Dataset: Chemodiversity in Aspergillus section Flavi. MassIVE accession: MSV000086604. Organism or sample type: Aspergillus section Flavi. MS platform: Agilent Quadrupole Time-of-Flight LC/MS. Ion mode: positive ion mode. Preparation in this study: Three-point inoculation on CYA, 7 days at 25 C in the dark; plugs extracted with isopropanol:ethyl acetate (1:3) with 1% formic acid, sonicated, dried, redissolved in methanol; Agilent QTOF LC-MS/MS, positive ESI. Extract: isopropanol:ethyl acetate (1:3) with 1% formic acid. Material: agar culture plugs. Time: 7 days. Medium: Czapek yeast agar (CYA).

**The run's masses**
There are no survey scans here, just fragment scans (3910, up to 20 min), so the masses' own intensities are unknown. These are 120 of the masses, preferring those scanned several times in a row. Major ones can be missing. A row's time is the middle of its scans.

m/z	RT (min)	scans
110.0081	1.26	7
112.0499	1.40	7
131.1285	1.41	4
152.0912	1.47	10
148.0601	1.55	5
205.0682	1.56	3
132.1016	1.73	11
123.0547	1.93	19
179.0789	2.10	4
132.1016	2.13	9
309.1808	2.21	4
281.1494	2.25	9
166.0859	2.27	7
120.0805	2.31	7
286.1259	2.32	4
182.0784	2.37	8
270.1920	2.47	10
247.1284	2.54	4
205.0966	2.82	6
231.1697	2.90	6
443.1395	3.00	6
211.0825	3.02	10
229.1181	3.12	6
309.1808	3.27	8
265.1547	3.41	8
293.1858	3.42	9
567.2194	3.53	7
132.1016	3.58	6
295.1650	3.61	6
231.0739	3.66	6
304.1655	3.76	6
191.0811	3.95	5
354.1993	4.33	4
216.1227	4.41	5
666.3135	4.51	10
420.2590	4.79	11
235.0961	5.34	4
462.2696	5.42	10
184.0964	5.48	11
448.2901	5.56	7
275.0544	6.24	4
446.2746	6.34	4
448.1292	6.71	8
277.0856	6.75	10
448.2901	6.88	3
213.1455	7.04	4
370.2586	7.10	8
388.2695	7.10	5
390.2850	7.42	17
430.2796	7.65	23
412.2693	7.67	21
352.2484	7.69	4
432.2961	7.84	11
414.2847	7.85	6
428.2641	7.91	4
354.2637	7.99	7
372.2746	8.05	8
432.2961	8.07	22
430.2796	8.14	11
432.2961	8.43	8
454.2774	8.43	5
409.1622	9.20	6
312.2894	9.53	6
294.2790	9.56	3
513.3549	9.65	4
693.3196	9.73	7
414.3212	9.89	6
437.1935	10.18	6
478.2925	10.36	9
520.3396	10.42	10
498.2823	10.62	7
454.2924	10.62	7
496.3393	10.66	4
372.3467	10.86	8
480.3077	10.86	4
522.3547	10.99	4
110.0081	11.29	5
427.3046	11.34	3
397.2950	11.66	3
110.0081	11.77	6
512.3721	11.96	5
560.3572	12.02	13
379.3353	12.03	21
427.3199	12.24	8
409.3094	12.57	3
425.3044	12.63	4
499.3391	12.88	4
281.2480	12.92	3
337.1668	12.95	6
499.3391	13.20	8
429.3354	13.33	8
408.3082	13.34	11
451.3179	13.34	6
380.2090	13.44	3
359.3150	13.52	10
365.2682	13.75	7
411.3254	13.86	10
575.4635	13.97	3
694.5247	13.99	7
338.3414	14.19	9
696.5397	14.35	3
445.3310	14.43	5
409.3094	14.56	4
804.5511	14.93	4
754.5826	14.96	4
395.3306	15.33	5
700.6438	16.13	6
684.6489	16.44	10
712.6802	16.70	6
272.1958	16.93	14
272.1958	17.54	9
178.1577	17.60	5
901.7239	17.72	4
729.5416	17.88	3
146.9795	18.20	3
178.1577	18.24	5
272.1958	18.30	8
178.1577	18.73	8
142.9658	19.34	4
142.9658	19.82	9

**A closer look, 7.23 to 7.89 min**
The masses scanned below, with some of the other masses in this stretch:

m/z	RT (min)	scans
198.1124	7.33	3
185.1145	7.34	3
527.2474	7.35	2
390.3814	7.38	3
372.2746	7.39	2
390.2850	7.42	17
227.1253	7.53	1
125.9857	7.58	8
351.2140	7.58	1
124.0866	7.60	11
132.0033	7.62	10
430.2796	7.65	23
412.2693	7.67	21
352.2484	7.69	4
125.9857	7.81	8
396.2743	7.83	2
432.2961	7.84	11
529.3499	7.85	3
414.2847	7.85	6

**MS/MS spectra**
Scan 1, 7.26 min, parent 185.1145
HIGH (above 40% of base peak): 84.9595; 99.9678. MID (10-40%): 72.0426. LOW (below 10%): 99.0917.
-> Likely inorganic or metal-containing ion. A better scan would help confirm this. Estimated probability 0.78.

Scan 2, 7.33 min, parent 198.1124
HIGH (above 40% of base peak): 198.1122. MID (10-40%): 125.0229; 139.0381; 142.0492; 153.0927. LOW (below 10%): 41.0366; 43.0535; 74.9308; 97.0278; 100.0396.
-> Tentative composition C10H16NO3+. Estimated probability 0.80.
Peak formulas, by exact mass: m/z 43.0535 C3H7+; m/z 97.0278 C5H5O2+; m/z 100.0396 C4H6NO2+; m/z 125.0229 C6H5O3+; m/z 139.0381 C7H7O3+; m/z 142.0492 C6H8NO3+; m/z 198.1122 C10H16NO3+ precursor

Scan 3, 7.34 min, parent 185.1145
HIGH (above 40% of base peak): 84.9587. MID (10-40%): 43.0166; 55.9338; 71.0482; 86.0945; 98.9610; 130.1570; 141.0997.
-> Likely inorganic or metal-containing ion. A better scan would help confirm this. Estimated probability 0.78.

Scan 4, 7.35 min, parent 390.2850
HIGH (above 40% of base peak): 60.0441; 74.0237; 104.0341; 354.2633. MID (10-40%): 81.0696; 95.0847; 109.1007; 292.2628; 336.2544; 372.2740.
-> Tentatively sphingofungin B, CCCCCCC(O)CCCCCCC=CC(O)C(O)C(O)C(N)C(=O)O or a related isomer (C20H39NO6, [M+H]+). Estimated probability 0.60.
Peak formulas, by exact mass: m/z 60.0441 C2H6NO+; m/z 74.0237 C2H4NO2+; m/z 81.0696 C6H9+; m/z 95.0847 C7H11+; m/z 104.0341 C3H6NO3+; m/z 109.1007 C8H13+; m/z 292.2628 C19H34NO+; m/z 354.2633 C20H36NO4+; m/z 372.2740 C20H38NO5+

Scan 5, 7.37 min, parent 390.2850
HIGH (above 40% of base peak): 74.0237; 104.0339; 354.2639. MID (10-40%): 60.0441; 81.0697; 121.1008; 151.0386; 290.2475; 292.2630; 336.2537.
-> Tentatively sphingofungin B, CCCCCCC(O)CCCCCCC=CC(O)C(O)C(O)C(N)C(=O)O or a related isomer (C20H39NO6, [M+H]+). Estimated probability 0.60.
Peak formulas, by exact mass: m/z 60.0441 C2H6NO+; m/z 74.0237 C2H4NO2+; m/z 81.0697 C6H9+; m/z 104.0339 C3H6NO3+; m/z 121.1008 C9H13+; m/z 151.0386 C8H7O3+; m/z 290.2475 C19H32NO+; m/z 292.2630 C19H34NO+; m/z 336.2537 C20H34NO3+; m/z 354.2639 C20H36NO4+

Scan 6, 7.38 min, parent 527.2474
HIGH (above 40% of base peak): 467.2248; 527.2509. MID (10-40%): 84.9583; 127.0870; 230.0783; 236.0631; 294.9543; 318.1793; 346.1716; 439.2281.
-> Tentative composition C25H36N4NaO7+. This ion alone may not settle the call. Estimated probability 0.65.
Peak formulas, by exact mass: m/z 127.0870 C6H11N2O+; m/z 230.0783 C11H13NNaO3+; m/z 236.0631 C8H11N3NaO4+; m/z 346.1716 C16H25N3NaO4+; m/z 467.2248 C23H32N4NaO5+; m/z 527.2509 C25H36N4NaO7+ precursor

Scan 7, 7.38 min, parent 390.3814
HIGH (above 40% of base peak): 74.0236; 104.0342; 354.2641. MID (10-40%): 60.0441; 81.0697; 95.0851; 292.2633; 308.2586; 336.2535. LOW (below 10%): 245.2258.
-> Low-mass fragments fit 104.0342 C3H6NO3+, 95.0851 C7H11+, 81.0697 C6H9+, 74.0236 C2H4NO2+, 60.0441 C2H6NO+.

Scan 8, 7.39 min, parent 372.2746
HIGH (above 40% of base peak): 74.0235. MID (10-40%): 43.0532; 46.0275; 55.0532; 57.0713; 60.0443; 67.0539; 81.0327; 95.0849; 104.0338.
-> Appears at about the same time as scan 4, and the two masses fit one molecule, C20H39NO6, as [M+H]+ there and [M+H-H2O]+ here. Going by this scan only: Tentatively sphingofungin B2, CCCCCCCC=CCCCCC=CC(O)C(O)C(O)C(N)C(=O)O or a related isomer (C20H37NO5, [M+H]+). Estimated probability 0.51.
Peak formulas, by exact mass: m/z 43.0532 C3H7+; m/z 55.0532 C4H7+; m/z 60.0443 C2H6NO+; m/z 67.0539 C5H7+; m/z 74.0235 C2H4NO2+; m/z 81.0327 C5H5O+; m/z 95.0849 C7H11+; m/z 104.0338 C3H6NO3+
Ranked candidates: sphingofungin B2, CCCCCCCC=CCCCCC=CC(O)C(O)C(O)C(N)C(=O)O as [M+H]+, p=15%; sphingofungin B, CCCCCCC(O)CCCCCCC=CC(O)C(O)C(O)C(N)C(=O)O as [M+H-H2O]+, p=8%; something else, p=77%

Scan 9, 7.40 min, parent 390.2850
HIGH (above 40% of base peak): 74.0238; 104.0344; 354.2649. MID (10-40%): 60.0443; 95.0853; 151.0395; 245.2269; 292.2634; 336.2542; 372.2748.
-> Tentatively sphingofungin B, CCCCCCC(O)CCCCCCC=CC(O)C(O)C(O)C(N)C(=O)O or a related isomer (C20H39NO6, [M+H]+). Estimated probability 0.60.
Peak formulas, by exact mass: m/z 60.0443 C2H6NO+; m/z 74.0238 C2H4NO2+; m/z 95.0853 C7H11+; m/z 104.0344 C3H6NO3+; m/z 151.0395 C8H7O3+; m/z 292.2634 C19H34NO+; m/z 372.2748 C20H38NO5+

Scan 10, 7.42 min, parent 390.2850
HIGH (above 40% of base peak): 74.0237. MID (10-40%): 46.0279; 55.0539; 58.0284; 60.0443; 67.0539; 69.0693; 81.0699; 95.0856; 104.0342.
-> Likely formula C20H39NO6 ([M+H]+, ion C20H40NO6+). Estimated probability 0.98.
Peak formulas, by exact mass: m/z 46.0279 CH4NO+; m/z 55.0539 C4H7+; m/z 58.0284 C2H4NO+; m/z 60.0443 C2H6NO+; m/z 67.0539 C5H7+; m/z 69.0693 C5H9+; m/z 74.0237 C2H4NO2+; m/z 81.0699 C6H9+; m/z 95.0856 C7H11+; m/z 104.0342 C3H6NO3+
Ranked candidates for C20H39NO6 [M+H]+: sphingofungin B, CCCCCCC(O)CCCCCCC=CC(O)C(O)C(O)C(N)C(=O)O, p=48%; something else, p=52%

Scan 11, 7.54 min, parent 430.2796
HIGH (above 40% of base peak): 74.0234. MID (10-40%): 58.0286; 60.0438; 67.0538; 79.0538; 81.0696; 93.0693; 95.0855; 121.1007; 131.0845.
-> Likely formula C22H39NO7 ([M+H]+, ion C22H40NO7+). Estimated probability 0.92.
Peak formulas, by exact mass: m/z 58.0286 C2H4NO+; m/z 60.0438 C2H6NO+; m/z 67.0538 C5H7+; m/z 74.0234 C2H4NO2+; m/z 79.0538 C6H7+; m/z 81.0696 C6H9+; m/z 93.0693 C7H9+; m/z 95.0855 C7H11+; m/z 121.1007 C9H13+; m/z 131.0845 C10H11+

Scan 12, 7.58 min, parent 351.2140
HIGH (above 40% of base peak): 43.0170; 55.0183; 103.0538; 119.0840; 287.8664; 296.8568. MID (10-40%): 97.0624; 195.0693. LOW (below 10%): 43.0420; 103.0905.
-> Low-mass fragments fit 103.0538 C8H7+, 55.0183 C3H3O+, 43.0170 C2H3O+.

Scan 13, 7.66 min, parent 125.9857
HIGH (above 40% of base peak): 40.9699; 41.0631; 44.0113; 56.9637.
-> Likely inorganic or metal-containing ion. A better scan would help confirm this. Estimated probability 0.78.

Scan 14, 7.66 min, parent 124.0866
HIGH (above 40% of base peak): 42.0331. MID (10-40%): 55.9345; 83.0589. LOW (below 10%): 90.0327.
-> Likely formula C6H9N3 ([M+H]+, ion C6H10N3+). A better scan would help confirm this. Estimated probability 0.93.
Peak formulas, by exact mass: m/z 42.0331 C2H4N+
Ranked candidates for C6H9N3 [M+H]+: 2,4,6-trimethyl-1,3,5-triazine, Cc1nc(C)nc(C)n1, p=14%; Cyanomethine, Cc1cc(N)nc(C)n1, p=8%; 2,5-dimethylpyrimidin-4-amine, Cc1ncc(C)c(N)n1, p=3%; something else, p=75%

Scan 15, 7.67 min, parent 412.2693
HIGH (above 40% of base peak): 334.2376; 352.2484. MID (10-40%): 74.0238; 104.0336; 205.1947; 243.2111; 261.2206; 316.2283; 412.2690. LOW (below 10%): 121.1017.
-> Likely formula C22H37NO6 ([M+H]+, ion C22H38NO6+). Estimated probability 0.88.
Peak formulas, by exact mass: m/z 74.0238 C2H4NO2+; m/z 104.0336 C3H6NO3+; m/z 121.1017 C9H13+; m/z 205.1947 C15H25+; m/z 261.2206 C18H29O+; m/z 334.2376 C20H32NO3+; m/z 352.2484 C20H34NO4+; m/z 412.2690 C22H38NO6+ precursor

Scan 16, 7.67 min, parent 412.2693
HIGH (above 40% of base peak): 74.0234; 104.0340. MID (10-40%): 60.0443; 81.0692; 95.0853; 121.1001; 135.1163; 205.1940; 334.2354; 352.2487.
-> Likely formula C22H37NO6 ([M+H]+, ion C22H38NO6+). Estimated probability 0.79.
Peak formulas, by exact mass: m/z 60.0443 C2H6NO+; m/z 74.0234 C2H4NO2+; m/z 81.0692 C6H9+; m/z 95.0853 C7H11+; m/z 104.0340 C3H6NO3+; m/z 121.1001 C9H13+; m/z 135.1163 C10H15+; m/z 205.1940 C15H25+; m/z 334.2354 C20H32NO3+; m/z 352.2487 C20H34NO4+

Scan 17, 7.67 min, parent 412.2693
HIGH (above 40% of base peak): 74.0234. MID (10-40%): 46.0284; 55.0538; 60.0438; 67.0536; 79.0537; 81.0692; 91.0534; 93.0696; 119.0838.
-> Tentative composition C22H38NO6+. A better scan would help confirm this. Estimated probability 0.78.
Peak formulas, by exact mass: m/z 55.0538 C4H7+; m/z 67.0536 C5H7+; m/z 79.0537 C6H7+; m/z 81.0692 C6H9+; m/z 91.0534 C7H7+; m/z 93.0696 C7H9+

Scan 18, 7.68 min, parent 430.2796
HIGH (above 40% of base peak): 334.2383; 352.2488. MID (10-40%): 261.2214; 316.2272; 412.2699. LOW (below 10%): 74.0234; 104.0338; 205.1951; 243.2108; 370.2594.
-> Likely formula C22H39NO7 ([M+H]+, ion C22H40NO7+).

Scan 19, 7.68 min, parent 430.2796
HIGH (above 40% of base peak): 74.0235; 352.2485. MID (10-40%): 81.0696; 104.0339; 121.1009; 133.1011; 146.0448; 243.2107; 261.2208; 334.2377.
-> Likely formula C22H39NO7 ([M+H]+, ion C22H40NO7+). Estimated probability 0.88.
Peak formulas, by exact mass: m/z 74.0235 C2H4NO2+; m/z 81.0696 C6H9+; m/z 104.0339 C3H6NO3+; m/z 121.1009 C9H13+; m/z 133.1011 C10H13+; m/z 146.0448 C5H8NO4+; m/z 261.2208 C18H29O+; m/z 334.2377 C20H32NO3+; m/z 352.2485 C20H34NO4+

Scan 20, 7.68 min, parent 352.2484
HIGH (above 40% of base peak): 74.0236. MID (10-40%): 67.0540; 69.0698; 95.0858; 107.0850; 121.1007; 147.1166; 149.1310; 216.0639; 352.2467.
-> Tentative composition C20H34NO4+. Estimated probability 0.84.
Peak formulas, by exact mass: m/z 67.0540 C5H7+; m/z 69.0698 C5H9+; m/z 74.0236 C2H4NO2+; m/z 95.0858 C7H11+; m/z 107.0850 C8H11+; m/z 121.1007 C9H13+; m/z 147.1166 C11H15+; m/z 352.2467 C20H34NO4+ precursor

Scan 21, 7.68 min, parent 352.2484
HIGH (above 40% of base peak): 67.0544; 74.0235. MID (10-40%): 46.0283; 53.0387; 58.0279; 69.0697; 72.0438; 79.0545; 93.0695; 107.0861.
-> Tentative composition C20H34NO4+. Estimated probability 0.85.
Peak formulas, by exact mass: m/z 53.0387 C4H5+; m/z 67.0544 C5H7+; m/z 69.0697 C5H9+; m/z 79.0545 C6H7+; m/z 93.0695 C7H9+; m/z 107.0861 C8H11+

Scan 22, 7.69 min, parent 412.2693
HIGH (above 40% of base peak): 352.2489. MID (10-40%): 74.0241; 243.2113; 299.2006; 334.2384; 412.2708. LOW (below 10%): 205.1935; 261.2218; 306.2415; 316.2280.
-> Likely formula C22H37NO6 ([M+H]+, ion C22H38NO6+).

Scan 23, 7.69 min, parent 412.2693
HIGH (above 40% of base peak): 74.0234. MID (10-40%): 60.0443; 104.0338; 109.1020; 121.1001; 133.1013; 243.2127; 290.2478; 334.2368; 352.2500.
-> Tentative composition C22H38NO6+. Estimated probability 0.77.
Peak formulas, by exact mass: m/z 121.1001 C9H13+; m/z 133.1013 C10H13+; m/z 290.2478 C19H32NO+; m/z 334.2368 C20H32NO3+

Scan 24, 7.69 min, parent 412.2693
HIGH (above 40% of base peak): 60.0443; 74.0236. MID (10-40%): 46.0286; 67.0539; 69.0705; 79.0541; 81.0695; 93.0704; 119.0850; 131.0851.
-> Tentative composition C22H38NO6+. A better scan would help confirm this. Estimated probability 0.80.
Peak formulas, by exact mass: m/z 67.0539 C5H7+; m/z 69.0705 C5H9+; m/z 79.0541 C6H7+; m/z 81.0695 C6H9+; m/z 93.0704 C7H9+; m/z 119.0850 C9H11+; m/z 131.0851 C10H11+

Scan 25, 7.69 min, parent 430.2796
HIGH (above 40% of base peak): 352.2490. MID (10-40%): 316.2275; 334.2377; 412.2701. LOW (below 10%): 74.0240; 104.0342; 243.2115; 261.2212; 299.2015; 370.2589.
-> Likely formula C22H39NO7 ([M+H]+, ion C22H40NO7+).

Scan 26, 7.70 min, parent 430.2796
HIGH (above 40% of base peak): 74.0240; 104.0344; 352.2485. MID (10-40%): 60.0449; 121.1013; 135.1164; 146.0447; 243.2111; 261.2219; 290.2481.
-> Likely formula C22H39NO7 ([M+H]+, ion C22H40NO7+). Estimated probability 0.88.
Peak formulas, by exact mass: m/z 60.0449 C2H6NO+; m/z 74.0240 C2H4NO2+; m/z 104.0344 C3H6NO3+; m/z 121.1013 C9H13+; m/z 135.1164 C10H15+; m/z 146.0447 C5H8NO4+; m/z 290.2481 C19H32NO+; m/z 352.2485 C20H34NO4+

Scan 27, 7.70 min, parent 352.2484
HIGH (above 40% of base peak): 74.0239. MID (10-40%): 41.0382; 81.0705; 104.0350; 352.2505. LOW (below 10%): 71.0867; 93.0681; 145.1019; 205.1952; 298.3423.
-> Tentative composition C20H34NO4+. Estimated probability 0.77.
Peak formulas, by exact mass: m/z 41.0382 C3H5+; m/z 74.0239 C2H4NO2+; m/z 81.0705 C6H9+; m/z 205.1952 C15H25+; m/z 352.2505 C20H34NO4+ precursor

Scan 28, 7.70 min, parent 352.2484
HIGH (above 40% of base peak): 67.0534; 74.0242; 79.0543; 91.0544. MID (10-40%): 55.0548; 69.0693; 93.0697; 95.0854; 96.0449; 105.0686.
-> Tentative composition C20H34NO4+. Estimated probability 0.87.
Peak formulas, by exact mass: m/z 55.0548 C4H7+; m/z 67.0534 C5H7+; m/z 69.0693 C5H9+; m/z 74.0242 C2H4NO2+; m/z 79.0543 C6H7+; m/z 91.0544 C7H7+; m/z 93.0697 C7H9+; m/z 95.0854 C7H11+; m/z 96.0449 C5H6NO+; m/z 105.0686 C8H9+

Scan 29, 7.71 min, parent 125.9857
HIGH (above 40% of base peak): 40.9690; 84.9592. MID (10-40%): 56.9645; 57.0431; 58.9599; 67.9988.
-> Likely inorganic or metal-containing ion. Estimated probability 0.80.

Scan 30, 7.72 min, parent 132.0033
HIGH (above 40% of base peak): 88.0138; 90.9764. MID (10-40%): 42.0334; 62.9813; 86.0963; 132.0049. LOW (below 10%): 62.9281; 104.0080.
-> Likely inorganic or metal-containing ion. A better scan would help confirm this. Estimated probability 0.78.

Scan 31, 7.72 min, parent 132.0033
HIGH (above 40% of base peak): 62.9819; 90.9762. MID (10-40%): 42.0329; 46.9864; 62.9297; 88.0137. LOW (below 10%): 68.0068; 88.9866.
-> Likely inorganic or metal-containing ion. Estimated probability 0.80.

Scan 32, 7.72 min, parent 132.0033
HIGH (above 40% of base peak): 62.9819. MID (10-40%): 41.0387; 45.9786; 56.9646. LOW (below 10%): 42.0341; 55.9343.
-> Likely inorganic or metal-containing ion. Estimated probability 0.80.

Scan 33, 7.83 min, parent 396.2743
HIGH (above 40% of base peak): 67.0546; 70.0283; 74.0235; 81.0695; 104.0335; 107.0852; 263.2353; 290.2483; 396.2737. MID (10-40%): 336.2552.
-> The ion is C22H38NO5+. Possibly formed in the source. Estimated probability 1.00.
Peak formulas, by exact mass: m/z 67.0546 C5H7+; m/z 70.0283 C3H4NO+; m/z 74.0235 C2H4NO2+; m/z 81.0695 C6H9+; m/z 104.0335 C3H6NO3+; m/z 107.0852 C8H11+; m/z 263.2353 C18H31O+; m/z 290.2483 C19H32NO+; m/z 396.2737 C22H38NO5+ precursor

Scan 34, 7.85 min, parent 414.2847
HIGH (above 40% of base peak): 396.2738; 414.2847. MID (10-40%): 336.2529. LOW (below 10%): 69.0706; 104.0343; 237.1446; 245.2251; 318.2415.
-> The ion is C22H40NO6+. Estimated probability 0.96.
Peak formulas, by exact mass: m/z 69.0706 C5H9+; m/z 104.0343 C3H6NO3+; m/z 245.2251 C18H29+; m/z 318.2415 C20H32NO2+; m/z 336.2529 C20H34NO3+; m/z 396.2738 C22H38NO5+; m/z 414.2847 C22H40NO6+ precursor

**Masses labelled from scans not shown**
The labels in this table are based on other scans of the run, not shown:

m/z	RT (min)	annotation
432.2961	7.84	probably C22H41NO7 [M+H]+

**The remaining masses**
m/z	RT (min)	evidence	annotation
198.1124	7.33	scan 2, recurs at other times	tentatively C10H16NO3+ (perhaps background, or a peak's tail)
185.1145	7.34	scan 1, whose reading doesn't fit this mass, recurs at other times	unlabelled (perhaps background, or a peak's tail)
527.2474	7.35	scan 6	tentatively C25H36N4NaO7+
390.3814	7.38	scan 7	unlabelled
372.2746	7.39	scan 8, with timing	tentatively sphingofungin B2 or an isomer, C20H37NO5 [M+H]+, though it may just be [M+H-H2O]+ of the molecule that gives 390.2850 (tentatively sphingofungin B or an isomer)
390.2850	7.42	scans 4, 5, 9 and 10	tentatively sphingofungin B or an isomer, C20H39NO6 [M+H]+
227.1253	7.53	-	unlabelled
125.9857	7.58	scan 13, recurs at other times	probably an inorganic or metal-containing ion (perhaps background, or a peak's tail)
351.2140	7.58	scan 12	unlabelled
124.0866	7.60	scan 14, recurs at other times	probably C6H9N3 [M+H]+ (perhaps background, or a peak's tail)
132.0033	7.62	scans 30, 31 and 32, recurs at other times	probably an inorganic or metal-containing ion (perhaps background, or a peak's tail)
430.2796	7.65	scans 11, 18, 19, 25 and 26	probably C22H39NO7 [M+H]+
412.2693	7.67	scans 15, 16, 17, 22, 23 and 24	probably C22H37NO6 [M+H]+
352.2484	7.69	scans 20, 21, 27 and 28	tentatively C20H34NO4+
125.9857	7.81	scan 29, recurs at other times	probably an inorganic or metal-containing ion (perhaps background, or a peak's tail)
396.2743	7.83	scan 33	C22H38NO5+
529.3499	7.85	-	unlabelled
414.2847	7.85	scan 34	C22H40NO6+